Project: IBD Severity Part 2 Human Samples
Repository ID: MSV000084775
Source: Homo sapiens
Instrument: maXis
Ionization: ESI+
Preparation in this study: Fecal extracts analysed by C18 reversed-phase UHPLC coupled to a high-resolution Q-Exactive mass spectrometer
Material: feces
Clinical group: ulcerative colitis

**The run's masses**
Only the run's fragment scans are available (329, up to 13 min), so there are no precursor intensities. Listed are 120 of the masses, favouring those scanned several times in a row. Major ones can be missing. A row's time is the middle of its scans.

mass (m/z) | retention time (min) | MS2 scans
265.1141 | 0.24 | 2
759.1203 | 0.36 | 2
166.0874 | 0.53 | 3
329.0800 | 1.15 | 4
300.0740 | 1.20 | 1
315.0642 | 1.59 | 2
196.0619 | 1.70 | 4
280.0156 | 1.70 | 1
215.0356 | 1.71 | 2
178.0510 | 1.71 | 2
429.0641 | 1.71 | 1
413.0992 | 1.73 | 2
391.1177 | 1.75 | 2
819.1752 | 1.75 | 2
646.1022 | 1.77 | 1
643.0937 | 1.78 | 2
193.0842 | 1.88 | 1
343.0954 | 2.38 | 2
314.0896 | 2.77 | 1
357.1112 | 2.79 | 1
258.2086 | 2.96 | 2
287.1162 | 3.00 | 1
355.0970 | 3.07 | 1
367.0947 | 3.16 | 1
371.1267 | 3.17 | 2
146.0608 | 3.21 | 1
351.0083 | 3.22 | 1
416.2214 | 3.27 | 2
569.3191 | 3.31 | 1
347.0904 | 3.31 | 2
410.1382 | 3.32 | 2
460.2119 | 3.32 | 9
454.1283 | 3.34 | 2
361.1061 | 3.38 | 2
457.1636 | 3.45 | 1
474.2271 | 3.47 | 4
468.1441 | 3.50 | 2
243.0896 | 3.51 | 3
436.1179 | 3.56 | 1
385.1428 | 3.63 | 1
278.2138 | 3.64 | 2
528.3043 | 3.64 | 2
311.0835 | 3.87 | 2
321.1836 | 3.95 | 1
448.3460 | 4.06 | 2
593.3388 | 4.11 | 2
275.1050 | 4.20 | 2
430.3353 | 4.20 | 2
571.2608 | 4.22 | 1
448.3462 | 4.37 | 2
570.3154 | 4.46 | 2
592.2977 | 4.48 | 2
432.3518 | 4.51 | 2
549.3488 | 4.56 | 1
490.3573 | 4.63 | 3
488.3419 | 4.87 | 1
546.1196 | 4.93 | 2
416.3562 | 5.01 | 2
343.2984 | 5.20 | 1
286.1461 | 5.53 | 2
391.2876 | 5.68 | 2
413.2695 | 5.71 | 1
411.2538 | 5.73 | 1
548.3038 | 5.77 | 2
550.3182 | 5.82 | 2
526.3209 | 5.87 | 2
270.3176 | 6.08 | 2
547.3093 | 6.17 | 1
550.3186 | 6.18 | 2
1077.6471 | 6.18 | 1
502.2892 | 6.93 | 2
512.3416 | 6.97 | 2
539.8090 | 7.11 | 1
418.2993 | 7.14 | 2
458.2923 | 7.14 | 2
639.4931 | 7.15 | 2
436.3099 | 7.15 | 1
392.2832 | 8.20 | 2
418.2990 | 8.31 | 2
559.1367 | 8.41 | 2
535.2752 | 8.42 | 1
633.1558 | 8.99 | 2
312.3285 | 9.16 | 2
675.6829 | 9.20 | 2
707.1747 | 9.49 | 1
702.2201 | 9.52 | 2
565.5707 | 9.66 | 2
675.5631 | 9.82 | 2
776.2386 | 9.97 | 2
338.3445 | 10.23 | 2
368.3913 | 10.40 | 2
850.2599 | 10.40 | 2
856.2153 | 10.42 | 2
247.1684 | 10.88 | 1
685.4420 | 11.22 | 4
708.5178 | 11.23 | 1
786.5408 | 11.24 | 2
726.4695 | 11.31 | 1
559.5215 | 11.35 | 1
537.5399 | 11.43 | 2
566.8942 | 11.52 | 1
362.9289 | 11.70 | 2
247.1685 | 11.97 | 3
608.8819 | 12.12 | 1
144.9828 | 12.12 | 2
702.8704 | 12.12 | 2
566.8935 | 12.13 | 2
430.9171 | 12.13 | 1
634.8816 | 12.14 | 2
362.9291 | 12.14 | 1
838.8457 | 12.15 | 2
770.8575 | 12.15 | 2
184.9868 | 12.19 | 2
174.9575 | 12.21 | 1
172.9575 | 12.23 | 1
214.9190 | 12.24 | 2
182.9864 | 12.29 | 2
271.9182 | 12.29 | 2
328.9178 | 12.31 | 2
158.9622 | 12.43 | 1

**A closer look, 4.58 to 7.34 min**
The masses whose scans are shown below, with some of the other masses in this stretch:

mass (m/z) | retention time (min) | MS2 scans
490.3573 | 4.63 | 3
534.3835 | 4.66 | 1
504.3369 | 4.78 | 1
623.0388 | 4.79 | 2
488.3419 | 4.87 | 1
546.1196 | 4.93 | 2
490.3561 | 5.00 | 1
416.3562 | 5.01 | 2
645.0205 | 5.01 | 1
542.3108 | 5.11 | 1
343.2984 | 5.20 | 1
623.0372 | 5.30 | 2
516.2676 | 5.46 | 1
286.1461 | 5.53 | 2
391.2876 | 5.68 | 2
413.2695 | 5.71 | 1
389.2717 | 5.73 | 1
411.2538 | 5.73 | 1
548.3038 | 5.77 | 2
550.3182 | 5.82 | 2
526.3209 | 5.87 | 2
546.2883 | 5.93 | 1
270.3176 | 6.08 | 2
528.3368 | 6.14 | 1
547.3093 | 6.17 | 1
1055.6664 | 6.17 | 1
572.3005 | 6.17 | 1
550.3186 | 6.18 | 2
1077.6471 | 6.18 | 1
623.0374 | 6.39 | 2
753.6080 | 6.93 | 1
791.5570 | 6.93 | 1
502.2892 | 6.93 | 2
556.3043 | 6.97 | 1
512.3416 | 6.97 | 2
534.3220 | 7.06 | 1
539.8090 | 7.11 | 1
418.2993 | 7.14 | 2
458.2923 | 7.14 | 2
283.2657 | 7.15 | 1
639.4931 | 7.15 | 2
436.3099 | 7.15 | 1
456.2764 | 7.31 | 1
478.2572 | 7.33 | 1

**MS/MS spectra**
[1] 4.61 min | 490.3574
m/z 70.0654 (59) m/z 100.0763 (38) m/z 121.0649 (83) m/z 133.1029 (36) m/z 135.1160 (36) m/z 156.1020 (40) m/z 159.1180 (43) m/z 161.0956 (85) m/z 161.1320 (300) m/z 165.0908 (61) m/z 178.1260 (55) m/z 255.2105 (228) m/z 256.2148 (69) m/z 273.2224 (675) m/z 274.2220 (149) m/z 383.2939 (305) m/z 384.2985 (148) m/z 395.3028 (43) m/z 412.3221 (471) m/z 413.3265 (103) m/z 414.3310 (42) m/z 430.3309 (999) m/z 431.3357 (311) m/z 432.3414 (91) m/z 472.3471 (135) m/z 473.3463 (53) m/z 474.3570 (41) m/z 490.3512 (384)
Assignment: Likely formula C29H47NO5 ([M+H]+, ion C29H48NO5+).

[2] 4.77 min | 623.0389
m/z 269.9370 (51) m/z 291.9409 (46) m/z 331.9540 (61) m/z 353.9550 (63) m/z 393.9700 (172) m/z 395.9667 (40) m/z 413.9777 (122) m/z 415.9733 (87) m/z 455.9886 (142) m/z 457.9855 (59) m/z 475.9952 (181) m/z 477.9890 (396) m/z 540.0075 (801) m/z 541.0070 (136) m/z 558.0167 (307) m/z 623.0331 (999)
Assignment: Reads as inorganic or metal-containing ion. A better scan would help confirm this. Confidence 0.78.

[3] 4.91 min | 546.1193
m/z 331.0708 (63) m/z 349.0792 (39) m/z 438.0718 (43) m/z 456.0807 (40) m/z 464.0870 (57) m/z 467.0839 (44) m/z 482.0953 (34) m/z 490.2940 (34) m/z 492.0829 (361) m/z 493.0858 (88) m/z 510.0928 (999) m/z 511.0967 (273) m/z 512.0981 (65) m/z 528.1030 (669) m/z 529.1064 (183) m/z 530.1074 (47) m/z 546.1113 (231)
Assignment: Likely formula C27H19N3O10 ([M+H]+, ion C27H20N3O10+). Confidence 0.88.
Ranked candidates for C27H19N3O10 [M+H]+: O=C(O)c1cc(N=C2C=C(Nc3ccc(O)c(C(=O)O)c3)C(=Nc3ccc(O)c(C(=O)O)c3)C=C2O)ccc1O 17% | other 83%
Peak assignments: 331.0708: C19H11N2O4+ | 464.0870: C26H14N3O6+ | 467.0839: C26H15N2O7+ (CH5NO3 lost) | 492.0829: C27H14N3O7+ (3 H2O lost) | 510.0928: C27H16N3O8+ (2 H2O lost) | 528.1030: C27H18N3O9+ (H2O lost) | 546.1113: C27H20N3O10+ precursor

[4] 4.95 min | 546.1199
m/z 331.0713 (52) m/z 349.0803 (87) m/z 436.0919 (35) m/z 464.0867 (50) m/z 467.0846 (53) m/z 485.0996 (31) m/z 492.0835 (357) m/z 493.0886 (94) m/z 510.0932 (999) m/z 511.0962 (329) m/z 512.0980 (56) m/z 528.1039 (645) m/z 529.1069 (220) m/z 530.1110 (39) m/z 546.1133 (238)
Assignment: Likely formula C27H19N3O10 ([M+H]+, ion C27H20N3O10+). Confidence 0.88.
Ranked candidates for C27H19N3O10 [M+H]+: O=C(O)c1cc(N=C2C=C(Nc3ccc(O)c(C(=O)O)c3)C(=Nc3ccc(O)c(C(=O)O)c3)C=C2O)ccc1O 17% | other 83%
Peak assignments: 331.0713: C19H11N2O4+ | 349.0803: C19H13N2O5+ | 464.0867: C26H14N3O6+ | 467.0846: C26H15N2O7+ (CH5NO3 lost) | 510.0932: C27H16N3O8+ (2 H2O lost) | 528.1039: C27H18N3O9+ (H2O lost) | 546.1133: C27H20N3O10+ precursor

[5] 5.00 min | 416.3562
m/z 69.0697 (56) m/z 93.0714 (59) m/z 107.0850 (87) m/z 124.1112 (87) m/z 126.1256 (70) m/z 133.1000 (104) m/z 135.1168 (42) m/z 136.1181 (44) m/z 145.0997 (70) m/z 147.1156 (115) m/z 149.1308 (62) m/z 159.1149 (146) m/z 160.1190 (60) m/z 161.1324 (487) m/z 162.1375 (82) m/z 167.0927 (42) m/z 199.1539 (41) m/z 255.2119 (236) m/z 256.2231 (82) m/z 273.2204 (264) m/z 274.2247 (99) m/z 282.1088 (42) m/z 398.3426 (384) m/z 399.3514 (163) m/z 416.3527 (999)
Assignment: Ion formula C27H46NO2+; adduct and structure open. A better scan would help confirm this.

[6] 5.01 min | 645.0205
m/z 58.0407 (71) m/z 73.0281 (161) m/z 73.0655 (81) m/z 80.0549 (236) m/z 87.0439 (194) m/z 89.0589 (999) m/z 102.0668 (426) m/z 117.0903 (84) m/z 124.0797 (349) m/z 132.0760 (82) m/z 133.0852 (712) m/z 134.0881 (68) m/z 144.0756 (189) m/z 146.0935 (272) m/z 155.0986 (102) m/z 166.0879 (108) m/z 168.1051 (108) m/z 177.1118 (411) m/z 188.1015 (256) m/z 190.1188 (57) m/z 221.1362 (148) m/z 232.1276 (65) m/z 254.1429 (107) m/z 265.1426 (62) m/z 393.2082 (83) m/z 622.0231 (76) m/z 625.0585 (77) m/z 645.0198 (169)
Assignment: Fragments with one fitting formula: 144.0756 C5H10N3O2+, 89.0589 C4H9O2+, 87.0439 C4H7O2+, 73.0281 C3H5O2+. Possible markers: 89.0589 (polyethylene glycol unit).

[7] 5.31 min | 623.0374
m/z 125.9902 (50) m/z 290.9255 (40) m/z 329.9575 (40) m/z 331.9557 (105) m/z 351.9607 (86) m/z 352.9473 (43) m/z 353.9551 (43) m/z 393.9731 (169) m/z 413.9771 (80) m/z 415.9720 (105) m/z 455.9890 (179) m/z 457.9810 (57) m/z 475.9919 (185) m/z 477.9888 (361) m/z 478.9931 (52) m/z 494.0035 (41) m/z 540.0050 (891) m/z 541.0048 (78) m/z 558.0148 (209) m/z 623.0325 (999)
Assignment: Reads as inorganic or metal-containing ion. A better scan would help confirm this. Confidence 0.78.

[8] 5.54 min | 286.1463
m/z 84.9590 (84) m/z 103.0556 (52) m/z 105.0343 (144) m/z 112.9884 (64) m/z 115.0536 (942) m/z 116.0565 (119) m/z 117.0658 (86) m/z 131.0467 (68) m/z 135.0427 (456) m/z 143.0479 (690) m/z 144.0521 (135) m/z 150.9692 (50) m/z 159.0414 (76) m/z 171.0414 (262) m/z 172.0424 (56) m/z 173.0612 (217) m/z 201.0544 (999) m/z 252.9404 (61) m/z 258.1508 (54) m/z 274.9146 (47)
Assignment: Tentative composition C17H20NO3+. Another ion of the same compound would help confirm this. Confidence 0.55.
Peak assignments: 115.0536: C9H7+ | 135.0427: C8H7O2+ | 143.0479: C10H7O+ | 201.0544: C12H9O3+ (C5H11N lost)

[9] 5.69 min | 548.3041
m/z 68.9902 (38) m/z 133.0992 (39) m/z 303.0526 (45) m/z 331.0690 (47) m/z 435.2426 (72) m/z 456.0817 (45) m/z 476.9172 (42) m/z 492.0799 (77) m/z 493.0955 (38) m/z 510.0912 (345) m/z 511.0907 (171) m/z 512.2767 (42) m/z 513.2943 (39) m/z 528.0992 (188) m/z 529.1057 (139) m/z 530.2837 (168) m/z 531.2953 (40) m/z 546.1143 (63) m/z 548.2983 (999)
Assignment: Tentative composition C33H42NO6+. A better scan would help confirm this. Some main peaks are unassigned, so the spectrum may be mixed.

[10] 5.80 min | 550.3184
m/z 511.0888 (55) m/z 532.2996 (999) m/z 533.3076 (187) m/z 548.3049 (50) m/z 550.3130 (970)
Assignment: Tentative composition C31H45NNaO6+. Confidence 0.55.
Peak assignments: 532.2996: C31H43NNaO5+ (H2O lost) | 533.3076: C31H44NNaO5+• | 550.3130: C31H45NNaO6+ precursor

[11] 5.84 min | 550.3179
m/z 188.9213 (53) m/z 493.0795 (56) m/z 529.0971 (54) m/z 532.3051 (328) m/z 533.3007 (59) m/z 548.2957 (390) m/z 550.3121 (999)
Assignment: Ion formula C31H45NNaO6+; adduct and structure open. A better scan would help confirm this.

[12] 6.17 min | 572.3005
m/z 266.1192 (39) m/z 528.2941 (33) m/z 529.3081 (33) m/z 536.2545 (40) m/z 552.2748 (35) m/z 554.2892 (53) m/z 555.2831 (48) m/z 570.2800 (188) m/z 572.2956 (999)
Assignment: Not annotated.

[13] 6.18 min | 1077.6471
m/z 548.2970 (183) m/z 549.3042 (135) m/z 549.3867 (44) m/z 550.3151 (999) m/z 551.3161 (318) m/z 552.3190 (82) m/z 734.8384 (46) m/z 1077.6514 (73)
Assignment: Tentative composition C62H90N2NaO12+. Some main peaks are unassigned, so the spectrum may be mixed.

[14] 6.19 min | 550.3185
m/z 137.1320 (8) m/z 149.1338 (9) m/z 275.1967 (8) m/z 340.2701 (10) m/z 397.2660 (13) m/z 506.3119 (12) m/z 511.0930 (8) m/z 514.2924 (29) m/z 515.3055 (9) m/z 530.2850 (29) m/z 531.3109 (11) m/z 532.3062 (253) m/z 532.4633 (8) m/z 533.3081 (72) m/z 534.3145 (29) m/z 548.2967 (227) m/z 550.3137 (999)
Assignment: Likely formula C31H45NO6 ([M+Na]+, ion C31H45NNaO6+).

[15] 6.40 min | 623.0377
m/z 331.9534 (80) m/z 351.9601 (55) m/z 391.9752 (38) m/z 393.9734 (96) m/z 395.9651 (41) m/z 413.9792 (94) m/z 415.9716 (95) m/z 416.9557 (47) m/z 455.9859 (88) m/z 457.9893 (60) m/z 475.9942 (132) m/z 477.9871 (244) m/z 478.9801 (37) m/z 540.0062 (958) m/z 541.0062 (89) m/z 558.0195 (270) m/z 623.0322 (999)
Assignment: Reads as inorganic or metal-containing ion. A better scan would help confirm this. Confidence 0.78.

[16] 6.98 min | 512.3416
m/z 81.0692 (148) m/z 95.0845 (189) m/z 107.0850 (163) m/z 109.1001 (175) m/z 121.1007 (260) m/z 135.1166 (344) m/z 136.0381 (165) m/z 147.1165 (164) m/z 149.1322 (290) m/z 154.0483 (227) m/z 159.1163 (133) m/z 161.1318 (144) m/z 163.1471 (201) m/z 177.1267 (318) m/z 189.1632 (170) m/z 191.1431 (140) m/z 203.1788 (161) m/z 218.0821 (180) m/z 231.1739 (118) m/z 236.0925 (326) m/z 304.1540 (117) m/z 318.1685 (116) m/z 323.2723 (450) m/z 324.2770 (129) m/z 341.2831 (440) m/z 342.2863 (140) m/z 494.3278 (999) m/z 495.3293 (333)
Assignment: Likely formula C31H45NO5 ([M+H]+, ion C31H46NO5+). Confidence 0.98. Class: Steroids and steroid derivatives.
Ranked candidates for C31H45NO5 [M+H]+: CC(CCC(=O)Nc1ccc(O)c(C(=O)O)c1)C1CCC2C3CCC4CC(O)CCC4(C)C3CCC12C (in silico) 20% | CC(CCC(=O)Nc1ccc(O)c(C(=O)O)c1)C1CCC2C3C(O)CC4CCCCC4(C)C3CCC12C 5% | other 75%
Peak assignments: 81.0692: C6H9+ | 95.0845: C7H11+ | 107.0850: C8H11+ | 109.1001: C8H13+ | 121.1007: C9H13+ | 135.1166: C10H15+ | 136.0381: C7H6NO2+ | 147.1165: C11H15+ | 149.1322: C11H17+ | 154.0483: C7H8NO3+ | 159.1163: C12H15+ | 161.1318: C12H17+ | 163.1471: C12H19+ | 177.1267: C12H17O+ | 189.1632: C14H21+ | 191.1431: C13H19O+ | 203.1788: C15H23+ | 231.1739: C16H23O+ | 304.1540: C17H22NO4+ | 318.1685: C18H24NO4+ | 323.2723: C24H35+ | 341.2831: C24H37O+

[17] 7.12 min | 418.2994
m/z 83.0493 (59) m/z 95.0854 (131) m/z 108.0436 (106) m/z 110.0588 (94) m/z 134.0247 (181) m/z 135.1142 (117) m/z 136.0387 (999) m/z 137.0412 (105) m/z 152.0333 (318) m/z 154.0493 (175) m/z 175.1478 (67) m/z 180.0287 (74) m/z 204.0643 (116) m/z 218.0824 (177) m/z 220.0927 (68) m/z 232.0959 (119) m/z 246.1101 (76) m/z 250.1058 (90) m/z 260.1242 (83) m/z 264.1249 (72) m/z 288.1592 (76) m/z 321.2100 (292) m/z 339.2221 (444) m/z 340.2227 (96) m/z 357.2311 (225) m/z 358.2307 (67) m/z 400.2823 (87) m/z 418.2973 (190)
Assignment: Tentatively the lipid FA 18:1 amide of 5-aminosalicylic acid (C25H39NO4, [M+H]+). Confidence 0.59.
Peak assignments: 83.0493: C5H7O+ | 95.0854: C7H11+ | 108.0436: C6H6NO+ | 110.0588: C6H8NO+ | 136.0387: C7H6NO2+ | 152.0333: C7H6NO3+ | 154.0493: C7H8NO3+ | 175.1478: C13H19+ | 180.0287: C8H6NO4+ | 204.0643: C11H10NO3+ | 232.0959: C13H14NO3+ | 250.1058: C13H16NO4+ | 288.1592: C17H22NO3+ | 400.2823: C25H38NO3+ (H2O lost) | 418.2973: C25H40NO4+ precursor

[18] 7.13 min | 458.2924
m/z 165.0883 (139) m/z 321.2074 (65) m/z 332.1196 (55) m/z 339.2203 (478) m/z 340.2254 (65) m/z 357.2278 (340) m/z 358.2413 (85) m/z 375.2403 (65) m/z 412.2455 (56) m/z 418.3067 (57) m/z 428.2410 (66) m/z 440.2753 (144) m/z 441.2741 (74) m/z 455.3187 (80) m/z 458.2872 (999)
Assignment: Ion formula C25H41NNaO5+; adduct and structure open. Another ion of the same compound would help confirm this.

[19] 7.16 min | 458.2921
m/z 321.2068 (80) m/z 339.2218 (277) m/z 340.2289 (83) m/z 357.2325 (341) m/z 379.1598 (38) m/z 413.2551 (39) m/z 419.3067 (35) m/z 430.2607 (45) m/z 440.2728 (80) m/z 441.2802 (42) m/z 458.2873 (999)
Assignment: Ion formula C25H41NNaO5+; adduct and structure open. Another ion of the same compound would help confirm this.

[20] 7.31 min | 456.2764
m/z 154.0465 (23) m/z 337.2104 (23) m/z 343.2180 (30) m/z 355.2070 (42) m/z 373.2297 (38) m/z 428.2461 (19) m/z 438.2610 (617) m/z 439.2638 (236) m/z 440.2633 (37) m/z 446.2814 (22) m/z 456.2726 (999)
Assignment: Tentative composition C25H39NNaO5+. A better scan would help confirm this. Confidence 0.72.
Peak assignments: 438.2610: C25H37NNaO4+ (H2O lost) | 456.2726: C25H39NNaO5+ precursor

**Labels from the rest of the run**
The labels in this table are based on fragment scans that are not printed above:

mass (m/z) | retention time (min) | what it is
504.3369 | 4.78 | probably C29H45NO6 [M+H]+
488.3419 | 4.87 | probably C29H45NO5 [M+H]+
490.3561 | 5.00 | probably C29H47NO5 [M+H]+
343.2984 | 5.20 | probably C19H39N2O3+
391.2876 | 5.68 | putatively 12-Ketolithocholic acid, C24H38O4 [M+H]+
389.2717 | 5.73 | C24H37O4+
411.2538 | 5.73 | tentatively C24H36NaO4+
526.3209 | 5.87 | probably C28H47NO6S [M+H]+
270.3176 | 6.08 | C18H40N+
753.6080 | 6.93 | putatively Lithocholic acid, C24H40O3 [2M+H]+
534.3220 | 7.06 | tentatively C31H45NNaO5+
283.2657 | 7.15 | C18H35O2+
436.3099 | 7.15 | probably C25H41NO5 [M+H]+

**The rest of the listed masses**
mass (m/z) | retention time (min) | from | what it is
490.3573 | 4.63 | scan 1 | probably C29H47NO5 [M+H]+
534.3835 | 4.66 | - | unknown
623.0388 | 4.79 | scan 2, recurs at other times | probably an inorganic or metal-containing ion (perhaps background, or a peak's tail)
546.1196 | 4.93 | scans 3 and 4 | probably C27H19N3O10 [M+H]+
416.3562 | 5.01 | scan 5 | probably C27H46NO2+
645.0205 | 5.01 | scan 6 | unknown
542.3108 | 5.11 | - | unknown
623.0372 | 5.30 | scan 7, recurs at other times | probably an inorganic or metal-containing ion (perhaps background, or a peak's tail)
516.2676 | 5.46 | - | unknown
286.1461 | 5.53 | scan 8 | tentatively C17H20NO3+
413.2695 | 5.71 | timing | probably [M+Na]+ of the molecule that gives 391.2876 (putatively 12-Ketolithocholic acid)
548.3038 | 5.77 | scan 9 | tentatively C33H42NO6+ (the spectrum may be mixed)
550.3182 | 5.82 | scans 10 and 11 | tentatively C31H45NNaO6+
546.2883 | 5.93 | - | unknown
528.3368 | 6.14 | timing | probably [M+H]+ of the molecule that gives 550.3186 (C31H45NO6)
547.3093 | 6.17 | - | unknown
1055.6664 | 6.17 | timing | probably [2M+H]+ of the molecule that gives 550.3186 (C31H45NO6)
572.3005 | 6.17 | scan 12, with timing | probably [M+2Na-H]+ of the molecule that gives 550.3186 (C31H45NO6)
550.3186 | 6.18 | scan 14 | probably C31H45NO6 [M+Na]+
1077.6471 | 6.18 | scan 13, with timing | probably [2M+Na]+ of the molecule that gives 550.3186 (C31H45NO6)
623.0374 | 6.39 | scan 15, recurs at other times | probably an inorganic or metal-containing ion (perhaps background, or a peak's tail)
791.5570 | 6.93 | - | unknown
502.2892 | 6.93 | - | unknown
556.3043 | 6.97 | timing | probably [M+2Na-H]+ of the molecule that gives 512.3416 (C31H45NO5)
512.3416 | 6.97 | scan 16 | probably C31H45NO5 [M+H]+
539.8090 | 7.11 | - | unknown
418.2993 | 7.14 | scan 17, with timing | tentatively FA 18:1 amide of 5-aminosalicylic acid, C25H39NO4 [M+H]+, though it may just be [M+H-H2O]+ of the molecule that gives 436.3099 (C25H41NO5)
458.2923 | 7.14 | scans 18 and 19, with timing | probably [M+Na]+ of the molecule that gives 436.3099 (C25H41NO5)
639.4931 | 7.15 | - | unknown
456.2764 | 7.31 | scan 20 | tentatively C25H39NNaO5+
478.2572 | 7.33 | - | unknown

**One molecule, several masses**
- At 5.68 min, 2 masses probably come from one molecule, putatively 12-Ketolithocholic acid (C24H38O4): 391.2876 [M+H]+ and 413.2695 [M+Na]+.
- At 6.18 min, 5 masses probably come from one molecule, C31H45NO6: 550.3186 [M+Na]+, 528.3368 [M+H]+, 572.3005 [M+2Na-H]+, 1055.6664 [2M+H]+ and 1077.6471 [2M+Na]+.
- At 6.97 min, 2 masses probably come from one molecule, C31H45NO5: 512.3416 [M+H]+ and 556.3043 [M+2Na-H]+.
- At 7.15 min, 2 masses probably come from one molecule, C25H41NO5: 436.3099 [M+H]+ and 458.2923 [M+Na]+.